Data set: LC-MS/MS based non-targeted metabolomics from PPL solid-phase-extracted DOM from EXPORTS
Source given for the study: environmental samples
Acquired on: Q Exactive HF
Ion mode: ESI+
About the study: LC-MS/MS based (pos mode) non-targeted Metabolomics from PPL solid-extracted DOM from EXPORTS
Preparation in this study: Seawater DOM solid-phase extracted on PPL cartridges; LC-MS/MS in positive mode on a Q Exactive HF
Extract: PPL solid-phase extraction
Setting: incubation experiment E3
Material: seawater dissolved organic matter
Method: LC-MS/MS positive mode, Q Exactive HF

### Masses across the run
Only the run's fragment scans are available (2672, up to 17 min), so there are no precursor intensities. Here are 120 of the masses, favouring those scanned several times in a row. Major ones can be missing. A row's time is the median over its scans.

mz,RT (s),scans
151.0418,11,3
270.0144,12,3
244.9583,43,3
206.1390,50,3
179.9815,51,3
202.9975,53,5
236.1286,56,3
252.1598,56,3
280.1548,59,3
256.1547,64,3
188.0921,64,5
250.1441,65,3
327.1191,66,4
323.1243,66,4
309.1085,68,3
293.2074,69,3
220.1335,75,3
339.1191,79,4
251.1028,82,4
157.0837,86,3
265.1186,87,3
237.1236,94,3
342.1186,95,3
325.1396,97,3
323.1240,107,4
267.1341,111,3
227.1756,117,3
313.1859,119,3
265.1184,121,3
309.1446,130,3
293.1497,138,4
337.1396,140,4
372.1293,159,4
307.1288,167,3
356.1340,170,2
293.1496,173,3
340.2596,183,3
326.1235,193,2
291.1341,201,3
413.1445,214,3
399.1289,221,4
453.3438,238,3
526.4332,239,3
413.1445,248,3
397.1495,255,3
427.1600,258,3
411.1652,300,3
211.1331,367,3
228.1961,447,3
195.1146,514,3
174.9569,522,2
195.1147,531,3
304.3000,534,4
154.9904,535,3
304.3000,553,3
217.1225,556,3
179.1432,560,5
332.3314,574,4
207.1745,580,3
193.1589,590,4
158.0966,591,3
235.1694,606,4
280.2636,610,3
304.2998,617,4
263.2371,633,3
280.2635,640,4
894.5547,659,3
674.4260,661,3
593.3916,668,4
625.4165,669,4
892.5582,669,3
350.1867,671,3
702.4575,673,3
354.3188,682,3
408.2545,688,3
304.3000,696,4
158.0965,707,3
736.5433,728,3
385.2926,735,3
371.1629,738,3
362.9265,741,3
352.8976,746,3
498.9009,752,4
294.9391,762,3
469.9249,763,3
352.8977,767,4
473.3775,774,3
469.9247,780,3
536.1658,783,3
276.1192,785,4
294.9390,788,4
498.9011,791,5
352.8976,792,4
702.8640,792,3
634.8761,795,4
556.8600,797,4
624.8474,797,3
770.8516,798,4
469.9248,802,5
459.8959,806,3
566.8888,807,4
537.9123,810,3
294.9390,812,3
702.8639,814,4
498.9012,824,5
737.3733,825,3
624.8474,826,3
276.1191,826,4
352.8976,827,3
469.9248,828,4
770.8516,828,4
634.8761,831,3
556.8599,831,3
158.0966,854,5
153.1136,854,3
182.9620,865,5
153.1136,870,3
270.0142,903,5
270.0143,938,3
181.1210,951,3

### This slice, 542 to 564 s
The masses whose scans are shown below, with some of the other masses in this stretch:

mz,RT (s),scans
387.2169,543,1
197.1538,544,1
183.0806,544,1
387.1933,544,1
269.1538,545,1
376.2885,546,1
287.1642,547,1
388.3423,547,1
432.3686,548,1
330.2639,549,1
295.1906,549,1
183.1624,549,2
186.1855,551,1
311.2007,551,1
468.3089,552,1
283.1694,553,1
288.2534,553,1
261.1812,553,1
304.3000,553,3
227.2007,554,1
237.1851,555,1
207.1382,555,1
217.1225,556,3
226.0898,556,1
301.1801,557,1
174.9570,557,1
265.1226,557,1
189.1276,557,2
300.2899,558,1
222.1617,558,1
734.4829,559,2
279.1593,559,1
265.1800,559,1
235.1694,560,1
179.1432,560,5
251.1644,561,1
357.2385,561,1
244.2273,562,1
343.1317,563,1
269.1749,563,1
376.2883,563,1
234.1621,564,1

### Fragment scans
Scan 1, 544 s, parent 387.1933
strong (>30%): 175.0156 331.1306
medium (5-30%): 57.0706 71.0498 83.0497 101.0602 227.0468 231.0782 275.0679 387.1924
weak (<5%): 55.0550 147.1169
Mass differences fit C4H8 to 331.1306. Best ion formula, uncertain: C21H27N2O5+. Estimated probability 0.75.

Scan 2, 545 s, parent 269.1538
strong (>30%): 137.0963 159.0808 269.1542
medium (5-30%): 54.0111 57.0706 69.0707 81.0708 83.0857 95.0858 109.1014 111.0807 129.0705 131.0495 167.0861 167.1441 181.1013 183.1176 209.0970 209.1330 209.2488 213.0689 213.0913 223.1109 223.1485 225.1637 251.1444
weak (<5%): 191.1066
Ion formula C18H21O2+; adduct and structure open. Estimated probability 0.99.

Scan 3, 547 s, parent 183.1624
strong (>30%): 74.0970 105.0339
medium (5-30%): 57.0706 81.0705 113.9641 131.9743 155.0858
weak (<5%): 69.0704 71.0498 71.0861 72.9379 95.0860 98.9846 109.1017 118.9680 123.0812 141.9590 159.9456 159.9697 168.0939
Low-mass fragments fit 74.0970 C4H12N+.

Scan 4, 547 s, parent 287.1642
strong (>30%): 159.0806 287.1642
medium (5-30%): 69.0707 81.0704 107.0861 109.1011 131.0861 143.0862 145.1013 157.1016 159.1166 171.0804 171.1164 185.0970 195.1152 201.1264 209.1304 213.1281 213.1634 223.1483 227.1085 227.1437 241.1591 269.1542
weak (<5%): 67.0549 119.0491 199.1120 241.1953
Ion formula C18H23O3+; adduct and structure open. Estimated probability 1.00. Class: Prenol lipids.

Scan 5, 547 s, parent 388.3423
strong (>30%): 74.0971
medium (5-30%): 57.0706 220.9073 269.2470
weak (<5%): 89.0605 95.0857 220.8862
Ion formula C22H46NO4+; adduct and structure open. Estimated probability 0.99.

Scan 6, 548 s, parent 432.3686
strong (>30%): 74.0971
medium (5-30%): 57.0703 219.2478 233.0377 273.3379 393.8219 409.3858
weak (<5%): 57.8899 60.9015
Best ion formula, uncertain: C24H50NO5+. Estimated probability 0.87.

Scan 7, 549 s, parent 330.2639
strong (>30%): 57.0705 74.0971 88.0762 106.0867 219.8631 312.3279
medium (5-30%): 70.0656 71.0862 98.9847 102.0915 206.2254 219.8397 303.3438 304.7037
Ion formula C18H36NO4+; adduct and structure open. Estimated probability 0.97.

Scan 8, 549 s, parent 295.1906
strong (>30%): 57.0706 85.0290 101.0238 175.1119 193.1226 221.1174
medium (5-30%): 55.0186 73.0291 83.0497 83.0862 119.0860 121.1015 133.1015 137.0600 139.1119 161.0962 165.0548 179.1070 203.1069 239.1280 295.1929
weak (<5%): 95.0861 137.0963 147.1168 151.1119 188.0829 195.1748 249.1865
Mass differences fit C4H8 to 239.1280. C17H27O4+; most likely C17H26O4 as [M+H]+. No structure assigned. Estimated probability 0.88.

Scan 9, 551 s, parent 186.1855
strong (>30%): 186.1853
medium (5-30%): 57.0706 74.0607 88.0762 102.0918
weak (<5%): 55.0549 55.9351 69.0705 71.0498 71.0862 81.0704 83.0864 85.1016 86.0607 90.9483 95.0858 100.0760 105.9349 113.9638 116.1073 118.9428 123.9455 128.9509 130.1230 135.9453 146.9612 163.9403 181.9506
[M+H]+ of C11H23NO; probably undecanamide, CCCCCCCCCCC(N)=O or a near isomer. Estimated probability 0.73. Class: Fatty Acyls.

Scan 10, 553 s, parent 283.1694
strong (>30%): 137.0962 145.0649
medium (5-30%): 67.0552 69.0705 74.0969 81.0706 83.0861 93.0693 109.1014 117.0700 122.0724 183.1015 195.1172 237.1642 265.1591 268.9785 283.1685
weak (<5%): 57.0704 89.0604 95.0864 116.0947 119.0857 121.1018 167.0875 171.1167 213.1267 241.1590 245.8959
Ion formula C19H23O2+; adduct and structure open. Estimated probability 1.00.

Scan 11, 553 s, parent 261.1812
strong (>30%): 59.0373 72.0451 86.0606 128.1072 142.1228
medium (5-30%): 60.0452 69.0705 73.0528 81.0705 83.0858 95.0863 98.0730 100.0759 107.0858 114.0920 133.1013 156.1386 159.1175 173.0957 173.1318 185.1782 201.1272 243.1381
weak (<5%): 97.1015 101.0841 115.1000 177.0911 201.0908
C12H25N2O4+; most likely C12H24N2O4 as [M+H]+. No structure assigned. Estimated probability 0.89.

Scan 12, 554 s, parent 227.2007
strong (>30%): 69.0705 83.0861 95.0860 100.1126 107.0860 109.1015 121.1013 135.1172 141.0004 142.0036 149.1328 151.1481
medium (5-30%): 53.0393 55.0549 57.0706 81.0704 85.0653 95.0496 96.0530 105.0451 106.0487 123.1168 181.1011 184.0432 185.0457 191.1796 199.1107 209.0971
Mass differences fit 2 H2O to 191.1796. C14H27O2+; most likely C14H26O2 as [M+H]+. No structure assigned. Estimated probability 0.89.

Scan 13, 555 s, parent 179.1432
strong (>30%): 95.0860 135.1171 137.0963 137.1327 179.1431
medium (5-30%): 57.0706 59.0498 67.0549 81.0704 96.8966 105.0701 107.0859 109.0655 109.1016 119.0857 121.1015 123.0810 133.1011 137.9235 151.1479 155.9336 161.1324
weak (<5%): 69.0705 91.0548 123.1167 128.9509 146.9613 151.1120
Mass differences fit CO to 151.1479, C2H2O to 137.1327, C3H6 to 137.0963, C4H8 to 123.0810. C12H19O+; most likely C12H18O as [M+H]+. No structure assigned. Estimated probability 0.74.

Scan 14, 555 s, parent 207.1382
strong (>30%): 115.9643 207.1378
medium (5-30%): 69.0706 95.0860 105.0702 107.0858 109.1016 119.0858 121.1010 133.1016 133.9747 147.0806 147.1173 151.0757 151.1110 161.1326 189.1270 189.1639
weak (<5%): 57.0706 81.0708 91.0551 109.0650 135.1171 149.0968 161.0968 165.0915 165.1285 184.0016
Mass differences fit H2O to 189.1270, CH2O2 to 161.1326, C4H8 to 151.0757, C2H4O2 to 147.1173. Ion formula C13H19O2+; adduct and structure open. Estimated probability 0.99.

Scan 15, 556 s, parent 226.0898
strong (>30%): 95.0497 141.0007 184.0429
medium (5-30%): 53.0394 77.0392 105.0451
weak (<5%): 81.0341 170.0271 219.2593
C11H16NO2S+; most likely C11H15NO2S as [M+H]+. No structure assigned. Estimated probability 0.91. Class: Benzene and substituted derivatives.
Possible structures for C11H15NO2S [M+H]+ (probability):
  N-pent-4-en-2-ylbenzenesulfonamide, C=CCC(C)NS(=O)(=O)c1ccccc1 0.19
  none of these 0.81

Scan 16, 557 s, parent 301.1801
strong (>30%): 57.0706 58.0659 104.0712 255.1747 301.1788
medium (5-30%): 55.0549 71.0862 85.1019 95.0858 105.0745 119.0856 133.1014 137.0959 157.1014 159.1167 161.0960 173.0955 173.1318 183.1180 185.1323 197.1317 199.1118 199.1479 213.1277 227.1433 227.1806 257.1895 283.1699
Mass differences fit H2O to 283.1699, CH2O2 to 255.1747, C2H2O3 to 227.1806. Ion formula C19H25O3+; adduct and structure open. Estimated probability 0.97.

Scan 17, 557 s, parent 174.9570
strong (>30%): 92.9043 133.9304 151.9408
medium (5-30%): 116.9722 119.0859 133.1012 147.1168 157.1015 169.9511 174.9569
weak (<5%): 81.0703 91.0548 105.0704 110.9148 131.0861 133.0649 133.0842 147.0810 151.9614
Reads as inorganic or metal-containing ion. Estimated probability 0.80.

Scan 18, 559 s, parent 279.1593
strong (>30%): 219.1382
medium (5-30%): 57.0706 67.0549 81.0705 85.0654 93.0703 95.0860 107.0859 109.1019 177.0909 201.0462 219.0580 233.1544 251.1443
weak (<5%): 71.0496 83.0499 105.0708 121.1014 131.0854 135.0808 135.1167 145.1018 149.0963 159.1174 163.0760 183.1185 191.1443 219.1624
Ion formula C16H23O4+; adduct and structure open. Estimated probability 1.00.

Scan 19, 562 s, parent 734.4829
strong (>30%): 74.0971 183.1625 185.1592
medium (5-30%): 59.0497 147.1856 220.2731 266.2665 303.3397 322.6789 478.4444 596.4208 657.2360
Low-mass fragments fit 74.0971 C4H12N+, 59.0497 C3H7O+.

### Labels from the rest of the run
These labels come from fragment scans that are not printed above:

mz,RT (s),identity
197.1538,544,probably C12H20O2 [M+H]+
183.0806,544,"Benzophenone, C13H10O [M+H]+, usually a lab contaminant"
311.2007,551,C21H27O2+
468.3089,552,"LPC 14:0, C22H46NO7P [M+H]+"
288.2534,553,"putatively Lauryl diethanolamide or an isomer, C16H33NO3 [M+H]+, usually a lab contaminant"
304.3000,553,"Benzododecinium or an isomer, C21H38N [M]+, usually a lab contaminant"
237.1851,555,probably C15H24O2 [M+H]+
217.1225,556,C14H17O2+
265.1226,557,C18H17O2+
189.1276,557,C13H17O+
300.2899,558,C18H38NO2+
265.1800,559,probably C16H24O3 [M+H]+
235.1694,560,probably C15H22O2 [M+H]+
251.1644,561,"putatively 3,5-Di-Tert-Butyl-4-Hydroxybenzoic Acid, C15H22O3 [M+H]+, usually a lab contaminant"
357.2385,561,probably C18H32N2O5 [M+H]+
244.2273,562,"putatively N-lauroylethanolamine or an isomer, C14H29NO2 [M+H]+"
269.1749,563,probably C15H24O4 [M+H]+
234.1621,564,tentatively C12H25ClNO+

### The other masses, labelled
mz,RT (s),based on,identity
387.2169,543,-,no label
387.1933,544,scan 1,tentatively C21H27N2O5+
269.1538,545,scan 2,C18H21O2+
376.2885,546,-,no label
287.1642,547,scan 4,C18H23O3+
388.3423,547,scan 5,C22H46NO4+
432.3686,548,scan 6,tentatively C24H50NO5+
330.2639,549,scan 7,C18H36NO4+
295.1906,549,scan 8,probably C17H26O4 [M+H]+
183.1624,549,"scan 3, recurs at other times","no label (perhaps background, or a peak's tail)"
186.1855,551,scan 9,"likely undecanamide or an isomer, C11H23NO [M+H]+"
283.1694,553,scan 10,C19H23O2+
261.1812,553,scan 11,probably C12H24N2O4 [M+H]+
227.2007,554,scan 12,probably C14H26O2 [M+H]+
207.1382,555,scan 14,C13H19O2+
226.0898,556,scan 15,probably C11H15NO2S [M+H]+
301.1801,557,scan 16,C19H25O3+
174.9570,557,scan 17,probably an inorganic or metal-containing ion
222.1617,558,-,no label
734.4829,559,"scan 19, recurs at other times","no label (perhaps background, or a peak's tail)"
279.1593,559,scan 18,C16H23O4+
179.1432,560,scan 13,probably C12H18O [M+H]+
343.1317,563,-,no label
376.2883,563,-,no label